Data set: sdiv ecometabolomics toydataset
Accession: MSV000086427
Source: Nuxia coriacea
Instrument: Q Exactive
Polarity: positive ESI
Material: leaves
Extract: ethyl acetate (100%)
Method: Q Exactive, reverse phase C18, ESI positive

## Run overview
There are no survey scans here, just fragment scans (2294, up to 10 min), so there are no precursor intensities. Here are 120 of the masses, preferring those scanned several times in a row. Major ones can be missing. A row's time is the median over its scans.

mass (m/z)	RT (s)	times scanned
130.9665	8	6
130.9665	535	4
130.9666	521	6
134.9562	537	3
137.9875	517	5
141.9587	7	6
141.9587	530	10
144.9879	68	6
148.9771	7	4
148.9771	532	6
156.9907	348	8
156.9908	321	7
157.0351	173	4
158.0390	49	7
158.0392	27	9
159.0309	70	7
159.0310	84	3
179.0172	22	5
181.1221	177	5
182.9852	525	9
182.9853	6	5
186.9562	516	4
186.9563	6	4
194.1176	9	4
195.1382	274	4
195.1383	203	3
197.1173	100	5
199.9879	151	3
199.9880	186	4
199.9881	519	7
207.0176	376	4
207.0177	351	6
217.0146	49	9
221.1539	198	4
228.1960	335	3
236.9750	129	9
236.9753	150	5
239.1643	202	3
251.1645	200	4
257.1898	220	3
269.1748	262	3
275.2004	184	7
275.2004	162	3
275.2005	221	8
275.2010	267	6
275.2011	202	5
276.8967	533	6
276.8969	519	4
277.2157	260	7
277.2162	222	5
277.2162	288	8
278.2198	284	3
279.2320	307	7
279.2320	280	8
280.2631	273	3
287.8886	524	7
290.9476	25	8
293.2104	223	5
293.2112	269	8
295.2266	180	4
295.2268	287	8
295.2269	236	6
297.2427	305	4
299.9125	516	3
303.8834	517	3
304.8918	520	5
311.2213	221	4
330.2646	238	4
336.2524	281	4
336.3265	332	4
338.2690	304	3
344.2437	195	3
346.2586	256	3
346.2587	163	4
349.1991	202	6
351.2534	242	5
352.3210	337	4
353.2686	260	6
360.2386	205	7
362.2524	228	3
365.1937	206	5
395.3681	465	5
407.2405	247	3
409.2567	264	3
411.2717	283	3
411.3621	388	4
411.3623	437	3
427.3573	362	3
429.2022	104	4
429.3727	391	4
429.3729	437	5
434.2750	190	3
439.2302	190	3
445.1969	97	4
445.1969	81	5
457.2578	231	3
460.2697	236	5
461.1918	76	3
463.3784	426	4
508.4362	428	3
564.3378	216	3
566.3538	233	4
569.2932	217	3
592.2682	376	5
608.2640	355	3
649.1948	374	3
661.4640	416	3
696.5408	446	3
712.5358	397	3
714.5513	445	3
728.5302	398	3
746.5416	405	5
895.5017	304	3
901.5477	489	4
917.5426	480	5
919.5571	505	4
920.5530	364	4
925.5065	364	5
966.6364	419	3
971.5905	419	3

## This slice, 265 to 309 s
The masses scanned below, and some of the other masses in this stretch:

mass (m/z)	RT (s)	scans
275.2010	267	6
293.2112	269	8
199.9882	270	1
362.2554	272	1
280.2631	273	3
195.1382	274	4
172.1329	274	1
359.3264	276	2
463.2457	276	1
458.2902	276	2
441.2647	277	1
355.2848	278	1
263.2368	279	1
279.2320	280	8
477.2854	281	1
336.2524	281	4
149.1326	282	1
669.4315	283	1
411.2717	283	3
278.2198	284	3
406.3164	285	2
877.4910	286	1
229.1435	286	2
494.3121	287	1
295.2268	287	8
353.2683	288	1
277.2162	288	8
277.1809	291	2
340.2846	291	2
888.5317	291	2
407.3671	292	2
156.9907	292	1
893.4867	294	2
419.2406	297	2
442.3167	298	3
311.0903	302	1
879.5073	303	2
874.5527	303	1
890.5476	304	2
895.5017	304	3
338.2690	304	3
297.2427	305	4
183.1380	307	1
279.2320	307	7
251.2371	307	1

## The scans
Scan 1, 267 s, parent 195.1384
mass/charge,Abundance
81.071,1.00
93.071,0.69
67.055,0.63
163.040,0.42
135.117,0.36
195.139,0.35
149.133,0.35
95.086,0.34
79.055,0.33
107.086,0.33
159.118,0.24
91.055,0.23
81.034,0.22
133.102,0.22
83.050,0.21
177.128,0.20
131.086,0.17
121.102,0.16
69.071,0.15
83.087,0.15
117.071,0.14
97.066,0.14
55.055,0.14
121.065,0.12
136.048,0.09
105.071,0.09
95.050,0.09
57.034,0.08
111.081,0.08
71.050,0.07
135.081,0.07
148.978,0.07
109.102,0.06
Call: Composition C12H19O2+; not identified further.
Peak formulas, by exact mass: 195.139: C12H19O2+ (precursor); 177.128: C12H17O+ loss of H2O; 159.118: C12H15+ loss of 2 H2O; 149.133: C11H17+ loss of CH2O2; 135.117: C10H15+ loss of C2H4O2; 135.081: C9H11O+ loss of C3H8O; 133.102: C10H13+ loss of C2H6O2; 131.086: C10H11+; 121.102: C9H13+ loss of C3H6O2; 121.065: C8H9O+ loss of C4H10O; 117.071: C9H9+; 111.081: C7H11O+ loss of C5H8O; 109.102: C8H13+ loss of C4H6O2; 107.086: C8H11+ loss of C4H8O2; 105.071: C8H9+ loss of C4H10O2; 97.066: C6H9O+ loss of C6H10O; 95.086: C7H11+; 95.050: C6H7O+; 93.071: C7H9+; 91.055: C7H7+; 83.087: C6H11+; 83.050: C5H7O+; 81.071: C6H9+; 81.034: C5H5O+; 79.055: C6H7+; 71.050: C4H7O+; 69.071: C5H9+; 67.055: C5H7+; 57.034: C3H5O+; 55.055: C4H7+

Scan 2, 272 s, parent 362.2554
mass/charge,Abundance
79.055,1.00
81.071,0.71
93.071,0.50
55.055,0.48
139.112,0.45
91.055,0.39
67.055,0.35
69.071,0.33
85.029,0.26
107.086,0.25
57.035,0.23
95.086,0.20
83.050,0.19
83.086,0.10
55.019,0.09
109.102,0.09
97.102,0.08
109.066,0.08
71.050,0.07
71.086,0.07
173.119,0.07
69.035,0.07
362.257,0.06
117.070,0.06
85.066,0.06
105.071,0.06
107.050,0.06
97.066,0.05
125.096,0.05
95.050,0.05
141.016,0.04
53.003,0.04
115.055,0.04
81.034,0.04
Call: Ion C18H36NO6+, likely [M+NH4]+ of C18H32O6; structure open.
Peak formulas, by exact mass: 362.257: C18H36NO6+ (precursor); 173.119: C9H17O3+; 139.112: C9H15O+; 125.096: C8H13O+; 117.070: C9H9+; 115.055: C9H7+; 109.102: C8H13+; 109.066: C7H9O+; 107.086: C8H11+; 107.050: C7H7O+; 105.071: C8H9+; 97.102: C7H13+; 97.066: C6H9O+; 95.086: C7H11+; 95.050: C6H7O+; 93.071: C7H9+; 91.055: C7H7+; 85.066: C5H9O+; 85.029: C4H5O2+; 83.086: C6H11+; 83.050: C5H7O+; 81.071: C6H9+; 81.034: C5H5O+; 79.055: C6H7+; 71.086: C5H11+; 71.050: C4H7O+; 69.071: C5H9+; 69.035: C4H5O+; 67.055: C5H7+; 57.035: C3H5O+; 55.055: C4H7+; 55.019: C3H3O+; 53.003: C3HO+

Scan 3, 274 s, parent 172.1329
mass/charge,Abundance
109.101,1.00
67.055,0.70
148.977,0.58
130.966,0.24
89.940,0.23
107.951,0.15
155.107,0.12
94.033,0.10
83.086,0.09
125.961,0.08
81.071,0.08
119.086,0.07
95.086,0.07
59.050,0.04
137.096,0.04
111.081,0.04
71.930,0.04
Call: Ion C9H18NO2+, likely [M+NH4]+ of C9H14O2; structure open.
Peak formulas, by exact mass: 155.107: C9H15O2+ loss of NH3; 137.096: C9H13O+ loss of H2O + NH3; 119.086: C9H11+ loss of 2 H2O + NH3; 111.081: C7H11O+ loss of C2H7NO; 109.101: C8H13+ loss of CH5NO2; 95.086: C7H11+ loss of C2H7NO2; 83.086: C6H11+ loss of C3H7NO2; 81.071: C6H9+ loss of C3H9NO2; 67.055: C5H7+; 59.050: C3H7O+

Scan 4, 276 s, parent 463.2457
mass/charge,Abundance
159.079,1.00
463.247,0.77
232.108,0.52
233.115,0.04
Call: Composition C27H36NaO5+; not identified further. Another ion of the same compound would help confirm this.
Peak formulas, by exact mass: 463.247: C27H36NaO5+ (precursor); 233.115: C12H18NaO3+; 232.108: C12H17NaO3+•; 159.079: C9H12NaO+

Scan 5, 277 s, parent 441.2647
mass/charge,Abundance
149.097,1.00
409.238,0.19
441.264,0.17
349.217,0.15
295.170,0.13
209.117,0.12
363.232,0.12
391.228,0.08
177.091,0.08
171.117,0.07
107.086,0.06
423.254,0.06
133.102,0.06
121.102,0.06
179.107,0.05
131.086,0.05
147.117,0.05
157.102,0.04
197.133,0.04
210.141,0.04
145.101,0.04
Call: Composition C27H37O5+; not identified further.
Chance of each structure for C27H36O5 [M+H]+: COC(=O)CC1C(C)(C)C(=O)C=CC1(C)C1CCC2(C)C(c3ccoc3)CC3OC32C1C (in silico): 0.14; COC(=O)CC1C(C)(C)C(=O)C=C2OC3(C)C4=CCC(C5=COCC5)C4(C)CCC3C21C (in silico): 0.03; none of these: 0.83
Peak formulas, by exact mass: 441.264: C27H37O5+ (precursor); 423.254: C27H35O4+ loss of H2O; 409.238: C26H33O4+ loss of CH4O; 391.228: C26H31O3+; 363.232: C25H31O2+ loss of C2H6O3; 349.217: C24H29O2+ loss of C3H8O3; 295.170: C20H23O2+; 209.117: C12H17O3+; 197.133: C15H17+; 179.107: C11H15O2+; 177.091: C11H13O2+; 171.117: C13H15+; 157.102: C12H13+; 149.097: C10H13O+; 147.117: C11H15+; 145.101: C11H13+; 133.102: C10H13+; 131.086: C10H11+; 121.102: C9H13+; 107.086: C8H11+

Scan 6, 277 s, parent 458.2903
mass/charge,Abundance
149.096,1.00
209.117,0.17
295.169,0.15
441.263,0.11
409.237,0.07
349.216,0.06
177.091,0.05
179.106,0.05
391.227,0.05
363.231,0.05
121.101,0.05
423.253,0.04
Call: Ion C27H40NO5+, likely [M+NH4]+ of C27H36O5; structure open.
Peak formulas, by exact mass: 441.263: C27H37O5+ loss of NH3; 423.253: C27H35O4+ loss of H2O + NH3; 409.237: C26H33O4+; 391.227: C26H31O3+; 363.231: C25H31O2+; 349.216: C24H29O2+; 295.169: C20H23O2+; 209.117: C12H17O3+; 177.091: C11H13O2+; 149.096: C10H13O+; 121.101: C9H13+

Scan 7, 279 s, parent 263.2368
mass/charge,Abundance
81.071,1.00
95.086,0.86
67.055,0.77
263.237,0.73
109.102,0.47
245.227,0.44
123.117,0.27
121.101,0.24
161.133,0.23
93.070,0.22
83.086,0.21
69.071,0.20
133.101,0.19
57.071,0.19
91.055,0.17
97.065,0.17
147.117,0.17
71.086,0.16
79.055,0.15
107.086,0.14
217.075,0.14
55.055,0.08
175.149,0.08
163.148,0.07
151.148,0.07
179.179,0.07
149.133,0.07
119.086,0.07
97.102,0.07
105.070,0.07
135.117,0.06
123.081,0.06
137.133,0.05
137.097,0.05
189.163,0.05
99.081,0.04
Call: Composition C18H31O+; not identified further. Class: Fatty Acyls.
Peak formulas, by exact mass: 263.237: C18H31O+ (precursor); 245.227: C18H29+ loss of H2O; 175.149: C13H19+ loss of C5H12O; 163.148: C12H19+; 161.133: C12H17+; 151.148: C11H19+; 149.133: C11H17+; 147.117: C11H15+; 137.133: C10H17+; 137.097: C9H13O+; 135.117: C10H15+; 133.101: C10H13+; 123.117: C9H15+; 123.081: C8H11O+; 121.101: C9H13+; 119.086: C9H11+; 109.102: C8H13+; 107.086: C8H11+; 105.070: C8H9+; 99.081: C6H11O+; 97.102: C7H13+; 97.065: C6H9O+; 95.086: C7H11+; 93.070: C7H9+; 91.055: C7H7+; 83.086: C6H11+; 81.071: C6H9+; 79.055: C6H7+; 71.086: C5H11+; 69.071: C5H9+; 67.055: C5H7+; 57.071: C4H9+; 55.055: C4H7+

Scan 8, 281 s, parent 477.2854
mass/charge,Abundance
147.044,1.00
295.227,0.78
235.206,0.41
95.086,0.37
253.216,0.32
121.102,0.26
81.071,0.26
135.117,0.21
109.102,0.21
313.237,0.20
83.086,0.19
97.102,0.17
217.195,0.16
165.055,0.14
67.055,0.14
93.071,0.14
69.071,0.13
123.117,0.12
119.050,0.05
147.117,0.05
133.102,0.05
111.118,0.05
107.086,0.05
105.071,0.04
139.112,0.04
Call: Tentative composition C27H41O7+.
Peak formulas, by exact mass: 313.237: C18H33O4+; 295.227: C18H31O3+; 253.216: C16H29O2+; 235.206: C16H27O+; 217.195: C16H25+; 165.055: C9H9O3+; 147.117: C11H15+; 147.044: C9H7O2+; 139.112: C9H15O+; 135.117: C10H15+; 133.102: C10H13+; 123.117: C9H15+; 121.102: C9H13+; 119.050: C8H7O+; 111.118: C8H15+; 109.102: C8H13+; 107.086: C8H11+; 105.071: C8H9+; 97.102: C7H13+; 95.086: C7H11+; 93.071: C7H9+; 83.086: C6H11+; 81.071: C6H9+; 69.071: C5H9+; 67.055: C5H7+

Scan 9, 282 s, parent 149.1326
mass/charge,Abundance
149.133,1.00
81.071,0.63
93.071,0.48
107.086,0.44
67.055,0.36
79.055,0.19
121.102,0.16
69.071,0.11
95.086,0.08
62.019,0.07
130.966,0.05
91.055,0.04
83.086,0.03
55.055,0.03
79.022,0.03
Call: Composition C11H17+; not identified further.
Peak formulas, by exact mass: 149.133: C11H17+ (precursor); 121.102: C9H13+ loss of C2H4; 107.086: C8H11+ loss of C3H6; 95.086: C7H11+ loss of C4H6; 93.071: C7H9+ loss of C4H8; 91.055: C7H7+ loss of C4H10; 83.086: C6H11+ loss of C5H6; 81.071: C6H9+ loss of C5H8; 79.055: C6H7+ loss of C5H10; 69.071: C5H9+ loss of C6H8; 67.055: C5H7+ loss of C6H10; 55.055: C4H7+ loss of C7H10

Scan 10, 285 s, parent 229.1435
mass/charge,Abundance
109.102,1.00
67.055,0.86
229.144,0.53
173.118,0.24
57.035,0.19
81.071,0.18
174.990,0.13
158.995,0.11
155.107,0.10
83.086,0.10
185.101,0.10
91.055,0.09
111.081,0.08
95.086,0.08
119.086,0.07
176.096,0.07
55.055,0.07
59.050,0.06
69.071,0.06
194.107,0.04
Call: Ion C12H21O4+, likely [M+H]+ of C12H20O4; structure open.
Peak formulas, by exact mass: 229.144: C12H21O4+ (precursor); 173.118: C9H17O3+ loss of C3H4O; 155.107: C9H15O2+ loss of C3H6O2; 119.086: C9H11+; 111.081: C7H11O+; 109.102: C8H13+; 95.086: C7H11+; 91.055: C7H7+; 83.086: C6H11+; 81.071: C6H9+; 69.071: C5H9+; 67.055: C5H7+; 59.050: C3H7O+; 57.035: C3H5O+; 55.055: C4H7+

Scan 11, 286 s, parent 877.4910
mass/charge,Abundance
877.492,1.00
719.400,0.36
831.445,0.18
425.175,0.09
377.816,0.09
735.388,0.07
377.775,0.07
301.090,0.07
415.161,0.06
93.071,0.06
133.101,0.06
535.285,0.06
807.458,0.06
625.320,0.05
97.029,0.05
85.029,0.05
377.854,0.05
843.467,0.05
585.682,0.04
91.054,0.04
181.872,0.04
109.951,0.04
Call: Small ions: 133.101 C10H13+, 93.071 C7H9+, 91.054 C7H7+, 85.029 C4H5O2+.

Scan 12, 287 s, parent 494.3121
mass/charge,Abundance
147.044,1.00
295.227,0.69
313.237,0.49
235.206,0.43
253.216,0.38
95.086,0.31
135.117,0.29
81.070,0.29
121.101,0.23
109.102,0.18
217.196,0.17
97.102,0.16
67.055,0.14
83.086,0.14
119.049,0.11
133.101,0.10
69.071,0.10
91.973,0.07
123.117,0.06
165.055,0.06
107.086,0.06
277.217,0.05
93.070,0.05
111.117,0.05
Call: Ion C27H44NO7+, likely [M+NH4]+ of C27H40O7; structure open.
Peak formulas, by exact mass: 295.227: C18H31O3+; 277.217: C18H29O2+; 253.216: C16H29O2+; 235.206: C16H27O+; 217.196: C16H25+; 165.055: C9H9O3+; 147.044: C9H7O2+; 135.117: C10H15+; 133.101: C10H13+; 123.117: C9H15+; 121.101: C9H13+; 119.049: C8H7O+; 111.117: C8H15+; 109.102: C8H13+; 107.086: C8H11+; 97.102: C7H13+; 95.086: C7H11+; 93.070: C7H9+; 83.086: C6H11+; 81.070: C6H9+; 69.071: C5H9+; 67.055: C5H7+

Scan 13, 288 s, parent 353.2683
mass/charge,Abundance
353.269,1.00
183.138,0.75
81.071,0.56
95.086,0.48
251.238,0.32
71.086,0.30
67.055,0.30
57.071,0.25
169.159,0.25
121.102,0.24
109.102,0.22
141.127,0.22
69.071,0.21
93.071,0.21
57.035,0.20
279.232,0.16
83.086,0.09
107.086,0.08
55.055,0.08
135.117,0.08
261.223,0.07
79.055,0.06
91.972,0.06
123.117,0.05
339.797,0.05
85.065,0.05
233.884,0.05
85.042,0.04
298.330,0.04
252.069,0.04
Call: Composition C21H37O4+; not identified further.
Peak formulas, by exact mass: 353.269: C21H37O4+ (precursor); 279.232: C18H31O2+ loss of C3H6O2; 261.223: C18H29O+ loss of C3H8O3; 251.238: C17H31O+; 183.138: C11H19O2+; 169.159: C11H21O+; 141.127: C9H17O+; 135.117: C10H15+; 123.117: C9H15+; 121.102: C9H13+; 109.102: C8H13+; 107.086: C8H11+; 95.086: C7H11+; 93.071: C7H9+; 85.065: C5H9O+; 83.086: C6H11+; 81.071: C6H9+; 79.055: C6H7+; 71.086: C5H11+; 69.071: C5H9+; 67.055: C5H7+; 57.071: C4H9+; 57.035: C3H5O+; 55.055: C4H7+

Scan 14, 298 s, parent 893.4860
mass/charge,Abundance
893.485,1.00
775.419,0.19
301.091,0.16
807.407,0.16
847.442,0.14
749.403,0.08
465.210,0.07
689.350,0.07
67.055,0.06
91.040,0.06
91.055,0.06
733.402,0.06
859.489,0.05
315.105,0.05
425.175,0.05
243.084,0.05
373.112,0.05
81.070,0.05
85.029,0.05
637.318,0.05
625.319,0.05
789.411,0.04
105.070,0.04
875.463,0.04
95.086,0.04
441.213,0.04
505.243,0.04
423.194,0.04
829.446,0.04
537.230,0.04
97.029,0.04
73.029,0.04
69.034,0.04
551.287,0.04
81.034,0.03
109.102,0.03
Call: Tentative composition C42H73N2O18+. Another ion of the same compound would help confirm this.
Peak formulas, by exact mass: 893.485: C42H73N2O18+ (precursor); 847.442: C40H67N2O17+ loss of C2H6O; 829.446: C41H67NO16+•; 689.350: C32H53N2O14+; 625.319: C27H49N2O14+; 537.230: C22H37N2O13+; 505.243: C22H37N2O11+; 423.194: C24H27N2O5+; 373.112: C11H21N2O12+; 315.105: C9H19N2O10+; 301.091: C8H17N2O10+; 243.084: C6H15N2O8+; 109.102: C8H13+; 105.070: C8H9+; 97.029: C5H5O2+; 95.086: C7H11+; 91.055: C7H7+; 91.040: C3H7O3+; 85.029: C4H5O2+; 81.070: C6H9+; 81.034: C5H5O+; 73.029: C3H5O2+; 69.034: C4H5O+; 67.055: C5H7+

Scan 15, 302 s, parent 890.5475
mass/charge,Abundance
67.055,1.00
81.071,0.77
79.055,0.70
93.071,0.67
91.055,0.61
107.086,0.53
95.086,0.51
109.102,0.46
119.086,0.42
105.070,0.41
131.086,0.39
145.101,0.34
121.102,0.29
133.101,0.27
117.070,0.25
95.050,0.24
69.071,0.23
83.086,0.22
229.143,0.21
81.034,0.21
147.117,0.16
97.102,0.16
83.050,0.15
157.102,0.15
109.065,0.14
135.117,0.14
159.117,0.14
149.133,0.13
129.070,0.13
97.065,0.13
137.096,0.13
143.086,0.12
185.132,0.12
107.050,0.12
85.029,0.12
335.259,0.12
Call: Tentative composition C45H80NO16+.
Peak formulas, by exact mass: 335.259: C21H35O3+; 185.132: C14H17+; 159.117: C12H15+; 157.102: C12H13+; 149.133: C11H17+; 147.117: C11H15+; 145.101: C11H13+; 143.086: C11H11+; 137.096: C9H13O+; 135.117: C10H15+; 133.101: C10H13+; 131.086: C10H11+; 129.070: C10H9+; 121.102: C9H13+; 119.086: C9H11+; 117.070: C9H9+; 109.102: C8H13+; 109.065: C7H9O+; 107.086: C8H11+; 107.050: C7H7O+; 105.070: C8H9+; 97.102: C7H13+; 97.065: C6H9O+; 95.086: C7H11+; 95.050: C6H7O+; 93.071: C7H9+; 91.055: C7H7+; 85.029: C4H5O2+; 83.086: C6H11+; 83.050: C5H7O+; 81.071: C6H9+; 81.034: C5H5O+; 79.055: C6H7+; 69.071: C5H9+; 67.055: C5H7+

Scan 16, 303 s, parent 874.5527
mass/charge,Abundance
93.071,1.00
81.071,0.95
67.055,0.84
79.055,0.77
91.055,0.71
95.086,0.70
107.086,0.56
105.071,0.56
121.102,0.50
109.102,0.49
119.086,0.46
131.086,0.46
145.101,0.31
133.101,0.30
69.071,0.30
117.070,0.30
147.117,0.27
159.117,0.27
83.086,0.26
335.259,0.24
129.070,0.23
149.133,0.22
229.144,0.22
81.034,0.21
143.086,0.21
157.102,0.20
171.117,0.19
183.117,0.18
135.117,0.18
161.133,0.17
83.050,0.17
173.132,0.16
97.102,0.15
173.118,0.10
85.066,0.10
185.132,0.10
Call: Small ions: 171.117 C13H15+, 161.133 C12H17+, 159.117 C12H15+, 157.102 C12H13+, 149.133 C11H17+, 147.117 C11H15+, 145.101 C11H13+, 143.086 C11H11+, 135.117 C10H15+, 133.101 C10H13+, 131.086 C10H11+, 129.070 C10H9+, 121.102 C9H13+, 119.086 C9H11+, 117.070 C9H9+, 109.102 C8H13+, 107.086 C8H11+, 105.071 C8H9+, 97.102 C7H13+, 95.086 C7H11+, 93.071 C7H9+, 91.055 C7H7+, 85.066 C5H9O+, 83.086 C6H11+, 83.050 C5H7O+, 81.071 C6H9+, 81.034 C5H5O+, 79.055 C6H7+, 69.071 C5H9+, 67.055 C5H7+.

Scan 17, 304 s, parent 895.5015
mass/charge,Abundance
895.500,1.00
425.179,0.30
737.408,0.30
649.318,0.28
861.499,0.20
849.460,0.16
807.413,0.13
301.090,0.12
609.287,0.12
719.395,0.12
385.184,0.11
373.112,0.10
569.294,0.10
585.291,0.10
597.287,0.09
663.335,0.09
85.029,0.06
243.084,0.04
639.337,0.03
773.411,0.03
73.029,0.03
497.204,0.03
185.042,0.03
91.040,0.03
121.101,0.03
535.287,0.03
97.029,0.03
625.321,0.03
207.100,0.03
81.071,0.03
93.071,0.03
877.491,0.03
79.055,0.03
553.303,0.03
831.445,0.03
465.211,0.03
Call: Mass differences fit C2H6O to 849.460. Small ions: 121.101 C9H13+, 97.029 C5H5O2+, 93.071 C7H9+, 91.040 C3H7O3+, 85.029 C4H5O2+, 81.071 C6H9+, 79.055 C6H7+, 73.029 C3H5O2+.

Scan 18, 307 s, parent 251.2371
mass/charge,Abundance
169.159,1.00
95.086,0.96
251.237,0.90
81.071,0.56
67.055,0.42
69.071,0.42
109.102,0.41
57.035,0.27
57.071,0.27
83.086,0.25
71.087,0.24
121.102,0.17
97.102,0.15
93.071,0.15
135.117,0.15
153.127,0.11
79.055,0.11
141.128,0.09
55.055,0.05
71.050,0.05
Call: Composition C17H31O+; not identified further.
Peak formulas, by exact mass: 251.237: C17H31O+ (precursor); 169.159: C11H21O+ loss of C6H10; 153.127: C10H17O+ loss of C7H14; 141.128: C9H17O+; 135.117: C10H15+; 121.102: C9H13+; 109.102: C8H13+; 97.102: C7H13+; 95.086: C7H11+; 93.071: C7H9+; 83.086: C6H11+; 81.071: C6H9+; 79.055: C6H7+; 71.087: C5H11+; 71.050: C4H7O+; 69.071: C5H9+; 67.055: C5H7+; 57.071: C4H9+; 57.035: C3H5O+; 55.055: C4H7+

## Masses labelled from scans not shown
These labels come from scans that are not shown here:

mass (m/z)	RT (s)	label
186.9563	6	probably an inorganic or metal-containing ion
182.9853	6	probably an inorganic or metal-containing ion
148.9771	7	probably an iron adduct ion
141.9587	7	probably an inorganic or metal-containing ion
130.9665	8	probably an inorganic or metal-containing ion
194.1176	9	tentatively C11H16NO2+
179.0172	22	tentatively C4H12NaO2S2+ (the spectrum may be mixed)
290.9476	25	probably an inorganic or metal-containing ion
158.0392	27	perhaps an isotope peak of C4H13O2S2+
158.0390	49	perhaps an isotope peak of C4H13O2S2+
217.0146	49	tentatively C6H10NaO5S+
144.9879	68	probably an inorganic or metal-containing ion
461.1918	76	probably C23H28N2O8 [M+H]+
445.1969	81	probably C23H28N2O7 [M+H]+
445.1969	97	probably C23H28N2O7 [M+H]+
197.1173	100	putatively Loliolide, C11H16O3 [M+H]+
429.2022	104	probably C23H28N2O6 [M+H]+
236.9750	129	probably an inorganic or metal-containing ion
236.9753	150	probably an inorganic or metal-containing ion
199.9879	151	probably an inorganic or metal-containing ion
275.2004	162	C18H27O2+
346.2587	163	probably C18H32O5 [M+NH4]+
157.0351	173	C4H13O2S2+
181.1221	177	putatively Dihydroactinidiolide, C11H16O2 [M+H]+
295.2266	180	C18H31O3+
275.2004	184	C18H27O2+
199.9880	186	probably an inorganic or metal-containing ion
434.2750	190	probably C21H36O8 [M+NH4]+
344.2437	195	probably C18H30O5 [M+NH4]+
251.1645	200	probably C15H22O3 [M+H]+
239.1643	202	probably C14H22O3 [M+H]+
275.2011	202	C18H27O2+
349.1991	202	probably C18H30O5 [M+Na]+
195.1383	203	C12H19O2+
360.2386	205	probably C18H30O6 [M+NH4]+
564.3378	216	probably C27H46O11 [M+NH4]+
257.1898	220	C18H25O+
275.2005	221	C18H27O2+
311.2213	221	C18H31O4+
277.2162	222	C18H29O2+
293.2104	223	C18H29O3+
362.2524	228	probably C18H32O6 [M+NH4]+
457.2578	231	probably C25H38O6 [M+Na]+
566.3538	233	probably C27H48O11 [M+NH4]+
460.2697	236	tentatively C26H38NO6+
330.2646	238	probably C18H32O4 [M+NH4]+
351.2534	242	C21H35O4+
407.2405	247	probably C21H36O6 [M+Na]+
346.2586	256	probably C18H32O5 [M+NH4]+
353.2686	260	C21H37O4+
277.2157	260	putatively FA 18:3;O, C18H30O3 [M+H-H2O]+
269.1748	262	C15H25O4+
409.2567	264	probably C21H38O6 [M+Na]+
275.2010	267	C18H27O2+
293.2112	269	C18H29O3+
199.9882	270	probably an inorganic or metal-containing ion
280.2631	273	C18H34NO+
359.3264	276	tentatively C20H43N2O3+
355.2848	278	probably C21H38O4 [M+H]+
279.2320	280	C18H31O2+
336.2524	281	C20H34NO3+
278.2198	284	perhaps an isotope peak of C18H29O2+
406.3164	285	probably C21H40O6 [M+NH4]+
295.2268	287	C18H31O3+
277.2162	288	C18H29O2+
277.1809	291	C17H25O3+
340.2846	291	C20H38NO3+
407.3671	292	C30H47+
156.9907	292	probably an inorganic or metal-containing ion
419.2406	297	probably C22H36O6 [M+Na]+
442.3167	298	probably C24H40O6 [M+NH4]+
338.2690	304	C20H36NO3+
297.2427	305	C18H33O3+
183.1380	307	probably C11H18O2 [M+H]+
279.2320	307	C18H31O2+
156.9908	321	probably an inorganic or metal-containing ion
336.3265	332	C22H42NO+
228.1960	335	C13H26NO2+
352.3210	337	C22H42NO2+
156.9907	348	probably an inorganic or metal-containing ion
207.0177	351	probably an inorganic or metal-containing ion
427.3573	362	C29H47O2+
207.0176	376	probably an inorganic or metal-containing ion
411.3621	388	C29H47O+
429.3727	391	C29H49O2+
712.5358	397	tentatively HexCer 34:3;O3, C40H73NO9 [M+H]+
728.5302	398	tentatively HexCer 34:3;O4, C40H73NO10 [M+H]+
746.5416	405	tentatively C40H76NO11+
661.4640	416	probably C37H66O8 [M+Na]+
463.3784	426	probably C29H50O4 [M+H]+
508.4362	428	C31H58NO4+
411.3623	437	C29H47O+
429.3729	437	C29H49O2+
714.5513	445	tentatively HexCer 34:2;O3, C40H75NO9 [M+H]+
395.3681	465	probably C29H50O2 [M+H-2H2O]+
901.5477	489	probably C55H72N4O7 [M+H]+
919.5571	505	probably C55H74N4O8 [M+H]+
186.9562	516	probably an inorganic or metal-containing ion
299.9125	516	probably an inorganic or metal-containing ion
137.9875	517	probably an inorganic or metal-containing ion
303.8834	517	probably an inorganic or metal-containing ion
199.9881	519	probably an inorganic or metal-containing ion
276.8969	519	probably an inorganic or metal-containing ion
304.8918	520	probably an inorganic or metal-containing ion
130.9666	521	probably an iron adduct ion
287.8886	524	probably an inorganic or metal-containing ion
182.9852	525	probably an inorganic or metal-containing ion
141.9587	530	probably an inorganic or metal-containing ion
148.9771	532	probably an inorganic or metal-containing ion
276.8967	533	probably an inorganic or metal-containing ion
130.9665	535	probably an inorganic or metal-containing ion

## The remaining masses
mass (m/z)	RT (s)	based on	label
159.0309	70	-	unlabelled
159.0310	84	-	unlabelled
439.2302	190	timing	probably [M+Na]+ of the molecule that gives 434.2750 (C21H36O8)
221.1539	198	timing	probably [M+H-H2O]+ of the molecule that gives 239.1643 (C14H22O3)
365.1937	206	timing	probably [M+Na]+ of the molecule that gives 360.2386 (C18H30O6)
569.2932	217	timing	probably [M+Na]+ of the molecule that gives 564.3378 (C27H46O11)
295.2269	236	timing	probably [M+H-H2O]+ of the molecule that gives 330.2646 (C18H32O4)
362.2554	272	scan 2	probably C18H32O6 [M+NH4]+
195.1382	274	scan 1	C12H19O2+
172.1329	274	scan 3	probably C9H14O2 [M+NH4]+
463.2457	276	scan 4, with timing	probably [M+Na]+ of the molecule that gives 458.2902 (C27H36O5)
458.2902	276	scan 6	probably C27H36O5 [M+NH4]+
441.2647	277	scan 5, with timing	probably [M+H]+ of the molecule that gives 458.2902 (C27H36O5)
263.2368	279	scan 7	C18H31O+
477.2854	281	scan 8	tentatively C27H41O7+
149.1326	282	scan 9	C11H17+
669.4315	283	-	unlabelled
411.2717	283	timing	probably [M+Na]+ of the molecule that gives 406.3164 (C21H40O6)
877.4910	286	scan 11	unlabelled
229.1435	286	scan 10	probably C12H20O4 [M+H]+
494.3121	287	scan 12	probably C27H40O7 [M+NH4]+
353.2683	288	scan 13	C21H37O4+
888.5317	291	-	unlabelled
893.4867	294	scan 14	tentatively C42H73N2O18+
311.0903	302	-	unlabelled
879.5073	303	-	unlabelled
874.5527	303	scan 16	unlabelled
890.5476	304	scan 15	tentatively C45H80NO16+
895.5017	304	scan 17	unlabelled
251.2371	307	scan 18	C17H31O+
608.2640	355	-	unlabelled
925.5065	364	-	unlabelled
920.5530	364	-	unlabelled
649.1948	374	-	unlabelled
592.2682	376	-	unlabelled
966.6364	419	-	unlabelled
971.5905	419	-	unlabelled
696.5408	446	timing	probably [M+H-H2O]+ of the molecule that gives 714.5513 (tentatively HexCer 34:2;O3)
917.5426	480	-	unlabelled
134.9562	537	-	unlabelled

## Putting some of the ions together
- At 190 s, 2 masses probably come from one molecule, C21H36O8: 434.2750 [M+NH4]+ and 439.2302 [M+Na]+.
- At 202 s, 2 masses probably come from one molecule, C14H22O3: 239.1643 [M+H]+ and 221.1539 [M+H-H2O]+.
- At 205 s, 2 masses probably come from one molecule, C18H30O6: 360.2386 [M+NH4]+ and 365.1937 [M+Na]+.
- At 216 s, 2 masses probably come from one molecule, C27H46O11: 564.3378 [M+NH4]+ and 569.2932 [M+Na]+.
- At 238 s, 2 masses probably come from one molecule, C18H32O4: 330.2646 [M+NH4]+ and 295.2269 [M+H-H2O]+.
- At 276 s, 3 masses probably come from one molecule, C27H36O5: 458.2902 [M+NH4]+, 441.2647 [M+H]+ and 463.2457 [M+Na]+.
- At 285 s, 2 masses probably come from one molecule, C21H40O6: 406.3164 [M+NH4]+ and 411.2717 [M+Na]+.
- At 445 s, 2 masses probably come from one molecule, tentatively HexCer 34:2;O3 (C40H75NO9): 714.5513 [M+H]+ and 696.5408 [M+H-H2O]+.